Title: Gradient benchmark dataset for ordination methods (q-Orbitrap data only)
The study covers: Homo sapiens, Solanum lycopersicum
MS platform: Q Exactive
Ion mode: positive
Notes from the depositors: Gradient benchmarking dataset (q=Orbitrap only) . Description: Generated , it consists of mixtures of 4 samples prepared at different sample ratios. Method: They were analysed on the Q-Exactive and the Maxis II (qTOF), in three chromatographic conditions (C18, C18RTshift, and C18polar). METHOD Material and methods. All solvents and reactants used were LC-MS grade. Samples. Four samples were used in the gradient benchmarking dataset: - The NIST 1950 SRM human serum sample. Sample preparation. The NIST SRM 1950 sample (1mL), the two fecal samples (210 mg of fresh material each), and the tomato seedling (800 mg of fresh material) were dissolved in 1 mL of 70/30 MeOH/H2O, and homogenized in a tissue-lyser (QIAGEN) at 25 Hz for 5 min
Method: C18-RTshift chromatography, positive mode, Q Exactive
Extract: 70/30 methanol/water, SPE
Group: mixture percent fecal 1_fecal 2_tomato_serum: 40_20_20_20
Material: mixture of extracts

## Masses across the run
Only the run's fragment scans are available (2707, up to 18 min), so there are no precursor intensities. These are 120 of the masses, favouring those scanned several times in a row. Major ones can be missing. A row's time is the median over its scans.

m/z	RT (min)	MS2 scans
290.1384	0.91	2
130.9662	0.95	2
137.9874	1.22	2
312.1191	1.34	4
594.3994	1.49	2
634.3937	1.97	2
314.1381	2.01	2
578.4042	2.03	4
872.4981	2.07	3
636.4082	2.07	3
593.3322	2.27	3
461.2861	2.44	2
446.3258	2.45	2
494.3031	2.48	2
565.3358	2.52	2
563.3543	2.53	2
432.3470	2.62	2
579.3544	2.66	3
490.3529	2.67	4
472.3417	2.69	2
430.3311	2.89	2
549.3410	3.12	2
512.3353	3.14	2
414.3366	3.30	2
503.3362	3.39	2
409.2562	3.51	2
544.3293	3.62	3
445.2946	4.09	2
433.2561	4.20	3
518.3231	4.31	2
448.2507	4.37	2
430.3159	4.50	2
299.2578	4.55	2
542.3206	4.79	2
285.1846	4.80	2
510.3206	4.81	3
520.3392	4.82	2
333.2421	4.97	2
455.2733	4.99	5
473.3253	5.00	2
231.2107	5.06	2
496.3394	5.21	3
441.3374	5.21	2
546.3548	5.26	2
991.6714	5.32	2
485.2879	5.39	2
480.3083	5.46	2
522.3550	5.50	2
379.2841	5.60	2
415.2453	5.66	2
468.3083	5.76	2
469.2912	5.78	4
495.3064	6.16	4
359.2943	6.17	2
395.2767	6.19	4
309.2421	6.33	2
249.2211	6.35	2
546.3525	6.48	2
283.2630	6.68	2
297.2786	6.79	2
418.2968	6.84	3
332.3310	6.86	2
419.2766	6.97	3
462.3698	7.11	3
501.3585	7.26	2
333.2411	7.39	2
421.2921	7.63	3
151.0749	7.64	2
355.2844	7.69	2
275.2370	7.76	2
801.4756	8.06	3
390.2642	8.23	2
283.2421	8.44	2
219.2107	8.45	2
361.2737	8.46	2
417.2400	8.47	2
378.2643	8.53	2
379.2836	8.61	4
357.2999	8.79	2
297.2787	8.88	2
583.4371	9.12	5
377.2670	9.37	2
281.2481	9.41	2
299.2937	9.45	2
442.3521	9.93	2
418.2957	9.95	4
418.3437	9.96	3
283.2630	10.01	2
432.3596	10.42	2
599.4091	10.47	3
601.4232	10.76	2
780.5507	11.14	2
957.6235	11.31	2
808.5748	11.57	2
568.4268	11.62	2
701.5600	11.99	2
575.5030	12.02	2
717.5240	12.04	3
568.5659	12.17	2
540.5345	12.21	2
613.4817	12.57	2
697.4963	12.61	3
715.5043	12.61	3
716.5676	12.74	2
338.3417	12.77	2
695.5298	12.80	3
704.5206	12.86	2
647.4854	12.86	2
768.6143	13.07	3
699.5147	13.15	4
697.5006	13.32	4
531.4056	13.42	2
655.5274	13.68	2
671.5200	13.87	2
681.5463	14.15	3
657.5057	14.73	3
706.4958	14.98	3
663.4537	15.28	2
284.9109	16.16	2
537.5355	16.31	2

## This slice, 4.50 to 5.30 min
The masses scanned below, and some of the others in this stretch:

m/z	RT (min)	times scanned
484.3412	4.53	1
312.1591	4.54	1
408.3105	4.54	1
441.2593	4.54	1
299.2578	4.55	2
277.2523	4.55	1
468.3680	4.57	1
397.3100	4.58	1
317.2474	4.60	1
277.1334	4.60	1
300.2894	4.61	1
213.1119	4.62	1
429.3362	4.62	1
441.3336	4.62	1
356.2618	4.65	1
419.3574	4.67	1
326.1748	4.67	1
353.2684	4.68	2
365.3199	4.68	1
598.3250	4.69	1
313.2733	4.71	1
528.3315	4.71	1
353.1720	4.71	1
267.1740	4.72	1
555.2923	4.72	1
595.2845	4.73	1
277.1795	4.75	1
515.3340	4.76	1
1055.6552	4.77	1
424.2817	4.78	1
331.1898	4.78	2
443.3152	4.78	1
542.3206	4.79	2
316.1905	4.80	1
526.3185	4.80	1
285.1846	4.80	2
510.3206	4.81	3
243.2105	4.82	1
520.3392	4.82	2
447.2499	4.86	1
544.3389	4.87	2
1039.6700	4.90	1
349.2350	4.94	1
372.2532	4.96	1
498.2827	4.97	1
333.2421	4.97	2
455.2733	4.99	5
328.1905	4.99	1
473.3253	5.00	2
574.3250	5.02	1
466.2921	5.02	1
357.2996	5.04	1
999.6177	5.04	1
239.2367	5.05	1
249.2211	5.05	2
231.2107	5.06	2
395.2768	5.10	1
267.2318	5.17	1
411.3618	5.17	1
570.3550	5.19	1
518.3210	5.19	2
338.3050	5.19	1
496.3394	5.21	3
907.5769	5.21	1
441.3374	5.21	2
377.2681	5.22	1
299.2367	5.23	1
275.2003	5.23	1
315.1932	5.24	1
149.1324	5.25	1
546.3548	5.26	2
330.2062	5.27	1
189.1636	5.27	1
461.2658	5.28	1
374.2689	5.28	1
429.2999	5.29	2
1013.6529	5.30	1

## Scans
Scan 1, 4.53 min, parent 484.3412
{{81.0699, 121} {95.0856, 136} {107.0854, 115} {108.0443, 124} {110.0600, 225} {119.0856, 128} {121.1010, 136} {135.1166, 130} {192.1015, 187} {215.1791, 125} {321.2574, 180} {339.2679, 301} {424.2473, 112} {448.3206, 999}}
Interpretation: C30H46NO4+; most likely C30H45NO4 as [M+H]+. No structure assigned. Likely class: Steroids and steroid derivatives.
Assigned peaks:
- 448.3206: C30H42NO2+ (loss of 2 H2O)
- 339.2679: C24H35O+
- 321.2574: C24H33+
- 215.1791: C16H23+
- 192.1015: C11H14NO2+
- 119.0856: C9H11+
- 110.0600: C6H8NO+
- 108.0443: C6H6NO+
- 107.0854: C8H11+
- 95.0856: C7H11+
- 81.0699: C6H9+
Candidates for C30H45NO4 [M+H]+, with the chance of each:
- CC(CCC(=O)Nc1ccccc1O)C1CCC2C3CCC4CC(O)CCC4(C)C3CC(O)C12C (in silico) (0.13)
- other (0.87)

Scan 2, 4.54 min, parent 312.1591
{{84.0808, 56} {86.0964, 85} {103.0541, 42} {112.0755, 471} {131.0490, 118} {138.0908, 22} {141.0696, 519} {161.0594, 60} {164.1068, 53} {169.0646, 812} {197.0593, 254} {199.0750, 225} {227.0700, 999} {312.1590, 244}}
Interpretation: [M+H]+ of C19H21NO3; a weak lead is Piperettine, O=C(C=CC=CC=Cc1ccc2c(c1)OCO2)N1CCCCC1 or something close to it.
Assigned peaks:
- 312.1590: C19H22NO3+ (precursor)
- 227.0700: C14H11O3+ (loss of C5H11N)
- 199.0750: C13H11O2+
- 197.0593: C13H9O2+
- 169.0646: C12H9O+
- 164.1068: C10H14NO+
- 161.0594: C10H9O2+
- 141.0696: C11H9+
- 131.0490: C9H7O+
- 112.0755: C6H10NO+
- 103.0541: C8H7+
- 86.0964: C5H12N+
- 84.0808: C5H10N+
Candidates for C19H21NO3 [M+H]+, with the chance of each:
- Piperettine, O=C(C=CC=CC=Cc1ccc2c(c1)OCO2)N1CCCCC1 (0.41)
- other (0.59)

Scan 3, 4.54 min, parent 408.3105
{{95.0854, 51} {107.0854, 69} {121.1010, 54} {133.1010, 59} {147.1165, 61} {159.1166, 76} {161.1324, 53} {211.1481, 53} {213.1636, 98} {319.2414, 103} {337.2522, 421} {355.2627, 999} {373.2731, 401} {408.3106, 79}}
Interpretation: The ion is C24H42NO4+.
Assigned peaks:
- 408.3106: C24H42NO4+ (precursor)
- 373.2731: C24H37O3+ (loss of H2O + NH3)
- 355.2627: C24H35O2+ (loss of 2 H2O + NH3)
- 337.2522: C24H33O+
- 319.2414: C24H31+
- 213.1636: C16H21+
- 211.1481: C16H19+
- 161.1324: C12H17+
- 159.1166: C12H15+
- 147.1165: C11H15+
- 107.0854: C8H11+
- 95.0854: C7H11+

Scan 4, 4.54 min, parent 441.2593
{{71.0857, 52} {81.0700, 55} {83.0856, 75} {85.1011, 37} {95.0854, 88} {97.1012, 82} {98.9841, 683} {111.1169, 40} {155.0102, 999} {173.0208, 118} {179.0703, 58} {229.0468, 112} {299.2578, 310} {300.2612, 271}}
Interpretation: Likely the lipid LPG O-14:1 (C20H41O8P, [M+H]+).
Assigned peaks:
- 299.2578: C18H35O3+
- 229.0468: C6H14O7P+
- 179.0703: C10H11O3+
- 173.0208: C3H10O6P+
- 155.0102: C3H8O5P+
- 111.1169: C8H15+
- 98.9841: H4O4P+
- 97.1012: C7H13+
- 95.0854: C7H11+
- 83.0856: C6H11+
- 81.0700: C6H9+
- 71.0857: C5H11+

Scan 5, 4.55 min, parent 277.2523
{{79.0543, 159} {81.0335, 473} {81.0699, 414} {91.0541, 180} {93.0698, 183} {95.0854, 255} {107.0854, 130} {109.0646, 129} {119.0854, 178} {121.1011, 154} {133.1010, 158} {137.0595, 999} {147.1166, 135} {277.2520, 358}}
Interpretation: The ion is C19H33O+.
Assigned peaks:
- 277.2520: C19H33O+ (precursor)
- 147.1166: C11H15+
- 119.0854: C9H11+
- 109.0646: C7H9O+
- 107.0854: C8H11+
- 95.0854: C7H11+
- 93.0698: C7H9+
- 91.0541: C7H7+
- 81.0699: C6H9+
- 81.0335: C5H5O+
- 79.0543: C6H7+
Candidates for C19H32O [M+H]+, with the chance of each:
- 5alpha-Androstan-3beta-ol, CC12CCCC1C1CCC3CC(O)CCC3(C)C1CC2 (0.11)
- other (0.89)

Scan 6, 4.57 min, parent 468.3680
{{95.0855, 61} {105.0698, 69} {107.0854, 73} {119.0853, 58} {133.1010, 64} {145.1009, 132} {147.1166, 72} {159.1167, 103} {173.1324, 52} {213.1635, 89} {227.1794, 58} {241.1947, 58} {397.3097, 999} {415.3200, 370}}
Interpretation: [M+NH4]+, C27H46O5, CC(CCCC(C)C1CCC2C3C(O)CC4CC(O)CCC4(C)C3CC(O)C12C)C(=O)O, trihydroxycholestanoic acid [level 2].
Assigned peaks:
- 415.3200: C27H43O3+ (loss of 2 H2O + NH3)
- 397.3097: C27H41O2+
- 241.1947: C18H25+
- 227.1794: C17H23+
- 213.1635: C16H21+
- 173.1324: C13H17+
- 159.1167: C12H15+
- 147.1166: C11H15+
- 145.1009: C11H13+
- 119.0853: C9H11+
- 107.0854: C8H11+
- 105.0698: C8H9+
- 95.0855: C7H11+

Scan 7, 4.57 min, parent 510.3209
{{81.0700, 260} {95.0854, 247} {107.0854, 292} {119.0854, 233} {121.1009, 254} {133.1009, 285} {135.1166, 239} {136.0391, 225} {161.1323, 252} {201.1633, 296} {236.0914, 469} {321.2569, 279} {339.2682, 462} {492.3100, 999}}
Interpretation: Tentative composition C31H44NO5+.
Assigned peaks:
- 492.3100: C31H42NO4+ (loss of H2O)
- 339.2682: C24H35O+
- 321.2569: C24H33+
- 236.0914: C12H14NO4+
- 201.1633: C15H21+
- 161.1323: C12H17+
- 136.0391: C7H6NO2+
- 119.0854: C9H11+
- 107.0854: C8H11+
- 95.0854: C7H11+
- 81.0700: C6H9+

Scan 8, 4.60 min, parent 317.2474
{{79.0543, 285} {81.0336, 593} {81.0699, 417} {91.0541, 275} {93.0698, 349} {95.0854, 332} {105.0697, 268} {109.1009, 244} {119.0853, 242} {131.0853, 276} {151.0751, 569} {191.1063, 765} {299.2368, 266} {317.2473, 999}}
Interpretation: The ion is C21H33O2+.
Assigned peaks:
- 317.2473: C21H33O2+ (precursor)
- 299.2368: C21H31O+ (loss of H2O)
- 191.1063: C12H15O2+
- 151.0751: C9H11O2+
- 131.0853: C10H11+
- 119.0853: C9H11+
- 109.1009: C8H13+
- 105.0697: C8H9+
- 95.0854: C7H11+
- 93.0698: C7H9+
- 91.0541: C7H7+
- 81.0699: C6H9+
- 81.0336: C5H5O+
- 79.0543: C6H7+

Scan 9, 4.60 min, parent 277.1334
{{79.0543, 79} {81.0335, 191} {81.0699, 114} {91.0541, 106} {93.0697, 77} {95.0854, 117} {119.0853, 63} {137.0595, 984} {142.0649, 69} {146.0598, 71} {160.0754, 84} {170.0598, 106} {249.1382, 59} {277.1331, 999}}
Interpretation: The ion is C18H17N2O+. This scan alone may not settle the call.

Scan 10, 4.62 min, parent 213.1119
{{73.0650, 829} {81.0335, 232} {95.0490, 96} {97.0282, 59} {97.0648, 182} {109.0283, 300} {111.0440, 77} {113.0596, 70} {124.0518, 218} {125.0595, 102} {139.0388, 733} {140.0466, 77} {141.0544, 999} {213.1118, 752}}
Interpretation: C11H17O4+; most likely C11H16O4 as [M+H]+. No structure assigned.
Assigned peaks:
- 213.1118: C11H17O4+ (precursor)
- 141.0544: C7H9O3+ (loss of C4H8O)
- 139.0388: C7H7O3+ (loss of C4H10O)
- 125.0595: C7H9O2+ (loss of C4H8O2)
- 124.0518: C7H8O2+•
- 113.0596: C6H9O2+
- 111.0440: C6H7O2+
- 109.0283: C6H5O2+
- 97.0648: C6H9O+
- 97.0282: C5H5O2+
- 95.0490: C6H7O+
- 81.0335: C5H5O+
- 73.0650: C4H9O+

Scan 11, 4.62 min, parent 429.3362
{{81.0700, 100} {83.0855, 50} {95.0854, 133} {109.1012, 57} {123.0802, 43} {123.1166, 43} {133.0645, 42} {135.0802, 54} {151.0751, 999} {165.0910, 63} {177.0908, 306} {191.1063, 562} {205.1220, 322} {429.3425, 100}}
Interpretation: The ion is C28H45O3+. Likely class: Prenol lipids.
Assigned peaks:
- 205.1220: C13H17O2+
- 191.1063: C12H15O2+
- 177.0908: C11H13O2+
- 165.0910: C10H13O2+
- 151.0751: C9H11O2+
- 135.0802: C9H11O+
- 133.0645: C9H9O+
- 123.0802: C8H11O+
- 109.1012: C8H13+
- 95.0854: C7H11+
- 83.0855: C6H11+
- 81.0700: C6H9+

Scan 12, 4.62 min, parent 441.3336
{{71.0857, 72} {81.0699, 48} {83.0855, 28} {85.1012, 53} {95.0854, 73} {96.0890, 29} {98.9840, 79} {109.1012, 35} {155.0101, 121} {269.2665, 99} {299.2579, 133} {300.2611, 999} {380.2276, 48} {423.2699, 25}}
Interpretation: Tentative composition C27H46NaO3+. This ion alone may not settle the call.

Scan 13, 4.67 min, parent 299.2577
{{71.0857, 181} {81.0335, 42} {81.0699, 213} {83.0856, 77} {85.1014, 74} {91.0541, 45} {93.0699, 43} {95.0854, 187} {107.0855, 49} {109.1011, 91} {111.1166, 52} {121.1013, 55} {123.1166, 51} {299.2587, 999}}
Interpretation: The ion is C18H35O3+.
Assigned peaks:
- 299.2587: C18H35O3+ (precursor)
- 111.1166: C8H15+
- 109.1011: C8H13+
- 107.0855: C8H11+
- 95.0854: C7H11+
- 93.0699: C7H9+
- 91.0541: C7H7+
- 85.1014: C6H13+
- 83.0856: C6H11+
- 81.0699: C6H9+
- 81.0335: C5H5O+
- 71.0857: C5H11+

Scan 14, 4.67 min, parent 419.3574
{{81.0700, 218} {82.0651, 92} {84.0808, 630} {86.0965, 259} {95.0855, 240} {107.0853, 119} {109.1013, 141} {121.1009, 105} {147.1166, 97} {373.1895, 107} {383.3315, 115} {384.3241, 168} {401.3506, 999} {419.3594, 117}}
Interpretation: By mass alone: 147.1166 C11H15+, 109.1013 C8H13+, 107.0853 C8H11+, 95.0855 C7H11+, 86.0965 C5H12N+, 84.0808 C5H10N+, 82.0651 C5H8N+, 81.0700 C6H9+. No formula scored well. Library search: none.

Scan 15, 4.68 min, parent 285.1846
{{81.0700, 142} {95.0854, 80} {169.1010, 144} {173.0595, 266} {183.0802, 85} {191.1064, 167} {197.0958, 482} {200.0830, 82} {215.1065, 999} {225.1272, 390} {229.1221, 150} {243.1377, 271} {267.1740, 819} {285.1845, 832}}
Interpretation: The ion is C19H25O2+. May be an in-source fragment.
Assigned peaks:
- 285.1845: C19H25O2+ (precursor)
- 267.1740: C19H23O+ (loss of H2O)
- 243.1377: C16H19O2+ (loss of C3H6)
- 229.1221: C15H17O2+ (loss of C4H8)
- 225.1272: C16H17O+ (loss of C3H8O)
- 215.1065: C14H15O2+ (loss of C5H10)
- 197.0958: C14H13O+ (loss of C5H12O)
- 191.1064: C12H15O2+ (loss of C7H10)
- 183.0802: C13H11O+
- 173.0595: C11H9O2+
- 169.1010: C13H13+
- 95.0854: C7H11+
- 81.0700: C6H9+

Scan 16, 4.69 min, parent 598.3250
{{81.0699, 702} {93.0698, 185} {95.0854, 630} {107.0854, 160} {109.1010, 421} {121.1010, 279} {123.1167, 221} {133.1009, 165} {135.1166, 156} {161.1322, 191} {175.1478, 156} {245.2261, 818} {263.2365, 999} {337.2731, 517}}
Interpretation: A weak lead: SQMG 18:2, C27H48O11S, [M+NH4]+.
Assigned peaks:
- 337.2731: C21H37O3+
- 263.2365: C18H31O+
- 245.2261: C18H29+
- 175.1478: C13H19+
- 161.1322: C12H17+
- 109.1010: C8H13+
- 107.0854: C8H11+
- 95.0854: C7H11+
- 93.0698: C7H9+
- 81.0699: C6H9+

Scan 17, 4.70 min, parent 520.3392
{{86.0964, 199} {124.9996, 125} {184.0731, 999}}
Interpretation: Lipid LPC 18:2 (C26H50NO7P, [M+H]+), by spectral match.
Assigned peaks:
- 184.0731: C5H15NO4P+
- 124.9996: C2H6O4P+
- 86.0964: C5H12N+

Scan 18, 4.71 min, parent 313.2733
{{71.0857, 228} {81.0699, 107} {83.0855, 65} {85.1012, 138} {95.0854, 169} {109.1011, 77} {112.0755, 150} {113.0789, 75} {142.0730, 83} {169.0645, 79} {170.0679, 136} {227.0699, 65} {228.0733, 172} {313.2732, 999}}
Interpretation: Tentative composition C19H37O3+. This scan alone may not settle the call.

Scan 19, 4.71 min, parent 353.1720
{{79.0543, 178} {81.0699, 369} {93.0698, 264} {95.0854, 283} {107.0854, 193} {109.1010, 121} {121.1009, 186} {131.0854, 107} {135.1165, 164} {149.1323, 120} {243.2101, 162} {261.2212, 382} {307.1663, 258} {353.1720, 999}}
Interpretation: C20H26NaO4+; most likely C20H26O4 as [M+Na]+. No structure assigned.
Assigned peaks:
- 353.1720: C20H26NaO4+ (precursor)
- 307.1663: C19H24NaO2+ (loss of CH2O2)
- 149.1323: C11H17+
- 131.0854: C10H11+
- 109.1010: C8H13+
- 107.0854: C8H11+
- 95.0854: C7H11+
- 93.0698: C7H9+
- 81.0699: C6H9+
- 79.0543: C6H7+
Candidates for C20H26O4 [M+Na]+, with the chance of each:
- Carnosol, CC(C)c1cc2c(c(O)c1O)C13CCCC(C)(C)C1CC2OC3=O (0.13)
- other (0.87)

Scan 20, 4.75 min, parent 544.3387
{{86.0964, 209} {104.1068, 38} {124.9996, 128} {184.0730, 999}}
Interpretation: Fragments are those of a lysophosphatidylcholine. Mass fits LPC 20:4, C28H50NO7P, as [M+H]+.
Assigned peaks:
- 184.0730: C5H15NO4P+
- 124.9996: C2H6O4P+
- 86.0964: C5H12N+

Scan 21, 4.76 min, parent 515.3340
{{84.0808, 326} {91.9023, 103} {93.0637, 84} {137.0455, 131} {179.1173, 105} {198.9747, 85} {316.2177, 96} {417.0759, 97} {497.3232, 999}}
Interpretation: Mass differences fit H2O to 497.3232. By mass alone: 137.0455 C5H5N4O+, 84.0808 C5H10N+. Formula candidates: C27H43N6O4+ 0.35. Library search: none.

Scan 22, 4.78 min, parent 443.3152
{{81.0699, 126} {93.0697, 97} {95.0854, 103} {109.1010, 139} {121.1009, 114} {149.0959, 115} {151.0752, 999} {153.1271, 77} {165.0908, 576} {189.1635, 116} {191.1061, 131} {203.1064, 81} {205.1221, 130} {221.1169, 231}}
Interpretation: The ion is C28H43O4+.
Assigned peaks:
- 221.1169: C13H17O3+
- 205.1221: C13H17O2+
- 203.1064: C13H15O2+
- 191.1061: C12H15O2+
- 189.1635: C14H21+
- 165.0908: C10H13O2+
- 153.1271: C10H17O+
- 151.0752: C9H11O2+
- 149.0959: C10H13O+
- 109.1010: C8H13+
- 95.0854: C7H11+
- 93.0697: C7H9+
- 81.0699: C6H9+

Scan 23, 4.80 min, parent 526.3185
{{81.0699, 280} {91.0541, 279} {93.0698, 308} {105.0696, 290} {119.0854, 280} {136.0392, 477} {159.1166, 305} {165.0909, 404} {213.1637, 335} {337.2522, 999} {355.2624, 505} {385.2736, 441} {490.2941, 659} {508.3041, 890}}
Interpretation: Tentative composition C31H44NO6+.
Assigned peaks:
- 508.3041: C31H42NO5+ (loss of H2O)
- 490.2941: C31H40NO4+ (loss of 2 H2O)
- 385.2736: C25H37O3+
- 355.2624: C24H35O2+
- 337.2522: C24H33O+
- 213.1637: C16H21+
- 165.0909: C10H13O2+
- 159.1166: C12H15+
- 136.0392: C7H6NO2+
- 119.0854: C9H11+
- 105.0696: C8H9+
- 93.0698: C7H9+
- 91.0541: C7H7+
- 81.0699: C6H9+

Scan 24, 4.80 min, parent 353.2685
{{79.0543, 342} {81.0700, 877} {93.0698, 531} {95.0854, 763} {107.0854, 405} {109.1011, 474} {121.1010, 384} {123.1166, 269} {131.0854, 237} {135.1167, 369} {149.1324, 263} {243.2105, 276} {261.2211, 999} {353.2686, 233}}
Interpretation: The ion is C21H37O4+. Likely class: Fatty Acyls.
Assigned peaks:
- 353.2686: C21H37O4+ (precursor)
- 261.2211: C18H29O+ (loss of C3H8O3)
- 243.2105: C18H27+
- 149.1324: C11H17+
- 131.0854: C10H11+
- 109.1011: C8H13+
- 107.0854: C8H11+
- 95.0854: C7H11+
- 93.0698: C7H9+
- 81.0700: C6H9+
- 79.0543: C6H7+

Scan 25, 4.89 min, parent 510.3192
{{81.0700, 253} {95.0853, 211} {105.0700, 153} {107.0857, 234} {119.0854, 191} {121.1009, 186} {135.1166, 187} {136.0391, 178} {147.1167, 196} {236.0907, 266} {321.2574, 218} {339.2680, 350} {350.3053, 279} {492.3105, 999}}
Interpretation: Tentative composition C31H44NO5+.
Assigned peaks:
- 492.3105: C31H42NO4+ (loss of H2O)
- 339.2680: C24H35O+
- 321.2574: C24H33+
- 236.0907: C12H14NO4+
- 147.1167: C11H15+
- 136.0391: C7H6NO2+
- 119.0854: C9H11+
- 107.0857: C8H11+
- 105.0700: C8H9+
- 95.0853: C7H11+
- 81.0700: C6H9+

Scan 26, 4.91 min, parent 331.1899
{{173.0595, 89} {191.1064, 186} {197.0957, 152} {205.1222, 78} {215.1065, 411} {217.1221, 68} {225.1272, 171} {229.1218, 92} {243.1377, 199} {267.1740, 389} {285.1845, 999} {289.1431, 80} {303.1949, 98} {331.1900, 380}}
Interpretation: Elutes with scan 19, and together they fit one molecule, C20H26O4, as [M+Na]+ there and [M+H]+ here. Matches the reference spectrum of carnosol. Formula C20H26O4, ion [M+H]+, structure c12cc(C(C)C)c(O)c(O)c1C13CCCC(C)(C)C1CC2OC3=O.
Assigned peaks:
- 331.1900: C20H27O4+ (precursor)
- 303.1949: C19H27O3+ (loss of CO)
- 289.1431: C17H21O4+ (loss of C3H6)
- 285.1845: C19H25O2+ (loss of CH2O2)
- 267.1740: C19H23O+ (loss of CH2O2 + H2O)
- 243.1377: C16H19O2+ (loss of C4H8O2)
- 229.1218: C15H17O2+
- 225.1272: C16H17O+
- 217.1221: C14H17O2+
- 215.1065: C14H15O2+
- 205.1222: C13H17O2+
- 197.0957: C14H13O+
- 191.1064: C12H15O2+
- 173.0595: C11H9O2+

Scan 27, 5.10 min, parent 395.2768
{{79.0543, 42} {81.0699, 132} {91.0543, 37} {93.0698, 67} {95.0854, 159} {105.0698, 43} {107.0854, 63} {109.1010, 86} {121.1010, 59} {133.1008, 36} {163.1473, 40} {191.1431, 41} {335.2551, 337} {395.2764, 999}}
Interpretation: Mass differences fit C2H4O2 to 335.2551. By mass alone: 109.1010 C8H13+, 107.0854 C8H11+, 105.0698 C8H9+, 95.0854 C7H11+, 93.0698 C7H9+, 91.0543 C7H7+, 81.0699 C6H9+, 79.0543 C6H7+. Formula candidates: C21H40NaO5+ 0.12. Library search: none.

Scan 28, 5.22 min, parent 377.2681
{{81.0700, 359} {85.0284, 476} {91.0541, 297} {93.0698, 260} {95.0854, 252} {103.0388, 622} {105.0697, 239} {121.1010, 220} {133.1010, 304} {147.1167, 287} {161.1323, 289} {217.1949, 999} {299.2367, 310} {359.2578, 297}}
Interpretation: Tentative composition C21H38NaO4+.
Assigned peaks:
- 299.2367: C21H31O+
- 217.1949: C16H25+
- 161.1323: C12H17+
- 147.1167: C11H15+
- 105.0697: C8H9+
- 103.0388: C4H7O3+
- 95.0854: C7H11+
- 93.0698: C7H9+
- 91.0541: C7H7+
- 85.0284: C4H5O2+
- 81.0700: C6H9+

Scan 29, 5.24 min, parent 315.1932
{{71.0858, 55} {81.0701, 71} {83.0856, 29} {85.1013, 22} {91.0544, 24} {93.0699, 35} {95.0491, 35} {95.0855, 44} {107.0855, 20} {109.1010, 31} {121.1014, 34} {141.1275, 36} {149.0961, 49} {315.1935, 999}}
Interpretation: Tentative composition C18H28NaO3+. This ion alone may not settle the call.
Assigned peaks:
- 315.1935: C18H28NaO3+ (precursor)
- 149.0961: C10H13O+
- 141.1275: C9H17O+
- 109.1010: C8H13+
- 107.0855: C8H11+
- 95.0855: C7H11+
- 95.0491: C6H7O+
- 93.0699: C7H9+
- 91.0544: C7H7+
- 85.1013: C6H13+
- 83.0856: C6H11+
- 81.0701: C6H9+
- 71.0858: C5H11+

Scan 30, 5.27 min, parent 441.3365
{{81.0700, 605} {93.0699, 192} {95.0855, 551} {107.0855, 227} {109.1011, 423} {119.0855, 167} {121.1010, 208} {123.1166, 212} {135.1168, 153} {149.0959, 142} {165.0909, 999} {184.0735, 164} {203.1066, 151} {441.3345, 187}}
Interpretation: By mass alone: 165.0909 C10H13O2+, 149.0959 C10H13O+, 119.0855 C9H11+, 109.1011 C8H13+, 107.0855 C8H11+, 95.0855 C7H11+, 93.0699 C7H9+, 81.0700 C6H9+. No formula scored well. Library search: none.

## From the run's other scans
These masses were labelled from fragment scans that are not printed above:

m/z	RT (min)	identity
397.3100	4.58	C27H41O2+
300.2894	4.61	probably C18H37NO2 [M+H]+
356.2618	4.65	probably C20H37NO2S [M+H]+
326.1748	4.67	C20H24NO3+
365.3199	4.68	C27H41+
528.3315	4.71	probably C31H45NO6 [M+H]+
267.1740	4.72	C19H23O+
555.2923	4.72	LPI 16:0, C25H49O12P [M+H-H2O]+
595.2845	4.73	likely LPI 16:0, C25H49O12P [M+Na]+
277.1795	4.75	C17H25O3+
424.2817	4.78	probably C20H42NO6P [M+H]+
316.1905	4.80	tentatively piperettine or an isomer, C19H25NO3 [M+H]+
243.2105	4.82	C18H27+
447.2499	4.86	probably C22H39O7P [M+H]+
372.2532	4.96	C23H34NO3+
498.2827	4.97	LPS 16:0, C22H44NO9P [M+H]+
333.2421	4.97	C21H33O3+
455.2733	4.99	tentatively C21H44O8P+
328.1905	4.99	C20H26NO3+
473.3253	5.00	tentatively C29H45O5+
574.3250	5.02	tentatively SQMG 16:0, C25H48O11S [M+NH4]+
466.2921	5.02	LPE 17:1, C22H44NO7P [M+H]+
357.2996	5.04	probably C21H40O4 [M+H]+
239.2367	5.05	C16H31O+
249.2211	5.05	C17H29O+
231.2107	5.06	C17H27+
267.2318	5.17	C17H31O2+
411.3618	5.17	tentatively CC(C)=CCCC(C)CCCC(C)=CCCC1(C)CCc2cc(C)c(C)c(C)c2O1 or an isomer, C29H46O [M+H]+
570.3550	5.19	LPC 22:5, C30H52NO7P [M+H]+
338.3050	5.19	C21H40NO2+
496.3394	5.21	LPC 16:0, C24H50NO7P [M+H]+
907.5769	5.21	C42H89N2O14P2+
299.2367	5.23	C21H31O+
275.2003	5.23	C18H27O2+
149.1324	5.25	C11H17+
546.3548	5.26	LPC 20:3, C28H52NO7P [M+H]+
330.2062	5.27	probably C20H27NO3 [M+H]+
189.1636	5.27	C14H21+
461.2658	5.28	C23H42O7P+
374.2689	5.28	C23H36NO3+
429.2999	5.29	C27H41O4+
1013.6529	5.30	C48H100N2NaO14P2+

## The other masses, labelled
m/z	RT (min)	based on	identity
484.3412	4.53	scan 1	probably C30H45NO4 [M+H]+
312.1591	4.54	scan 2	tentatively Piperettine or an isomer, C19H21NO3 [M+H]+
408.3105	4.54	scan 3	C24H42NO4+
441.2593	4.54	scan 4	likely LPG O-14:1, C20H41O8P [M+H]+
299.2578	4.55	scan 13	C18H35O3+
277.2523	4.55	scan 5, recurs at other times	C19H33O+ (perhaps background, or a peak's tail)
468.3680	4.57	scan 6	putatively trihydroxycholestanoic acid, C27H46O5 [M+NH4]+
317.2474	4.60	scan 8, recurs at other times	C21H33O2+ (perhaps background, or a peak's tail)
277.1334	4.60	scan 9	probably C18H17N2O+
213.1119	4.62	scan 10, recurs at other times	probably C11H16O4 [M+H]+ (perhaps background, or a peak's tail)
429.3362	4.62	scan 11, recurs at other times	C28H45O3+ (perhaps background, or a peak's tail)
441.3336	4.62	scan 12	tentatively C27H46NaO3+
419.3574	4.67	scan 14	unlabelled
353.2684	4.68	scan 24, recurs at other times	C21H37O4+ (perhaps background, or a peak's tail)
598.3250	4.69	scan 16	tentatively SQMG 18:2, C27H48O11S [M+NH4]+
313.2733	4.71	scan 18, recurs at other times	tentatively C19H37O3+ (perhaps background, or a peak's tail)
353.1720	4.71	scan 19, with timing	probably [M+Na]+ of the molecule that gives 331.1898 (putatively carnosol)
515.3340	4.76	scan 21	unlabelled
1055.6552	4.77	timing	probably [2M+H]+ of the molecule that gives 528.3315 (C31H45NO6)
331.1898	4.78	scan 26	putatively carnosol, C20H26O4 [M+H]+
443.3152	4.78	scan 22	C28H43O4+
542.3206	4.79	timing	probably [M+Na]+ of the molecule that gives 520.3392 (putatively LPC 18:2)
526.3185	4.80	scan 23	tentatively C31H44NO6+
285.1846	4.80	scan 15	C19H25O2+
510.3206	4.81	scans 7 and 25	tentatively C31H44NO5+
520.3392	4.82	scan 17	putatively LPC 18:2, C26H50NO7P [M+H]+
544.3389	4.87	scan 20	LPC 20:4, C28H50NO7P [M+H]+
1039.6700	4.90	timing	probably [2M+H]+ of the molecule that gives 520.3392 (putatively LPC 18:2)
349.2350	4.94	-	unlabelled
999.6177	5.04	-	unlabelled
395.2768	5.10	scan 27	unlabelled
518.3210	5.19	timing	probably [M+Na]+ of the molecule that gives 496.3394 (LPC 16:0)
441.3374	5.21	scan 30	unlabelled
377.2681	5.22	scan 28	tentatively C21H38NaO4+
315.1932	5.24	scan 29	tentatively C18H28NaO3+

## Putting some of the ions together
- At 4.71 min, 2 masses probably come from one molecule, C31H45NO6: 528.3315 [M+H]+ and 1055.6552 [2M+H]+.
- At 4.78 min, 2 masses probably come from one molecule, putatively carnosol (C20H26O4): 331.1898 [M+H]+ and 353.1720 [M+Na]+.
- At 4.82 min, 3 masses probably come from one molecule, putatively LPC 18:2 (C26H50NO7P): 520.3392 [M+H]+, 542.3206 [M+Na]+ and 1039.6700 [2M+H]+.
- At 5.21 min, 2 masses probably come from one molecule, LPC 16:0 (C24H50NO7P): 496.3394 [M+H]+ and 518.3210 [M+Na]+.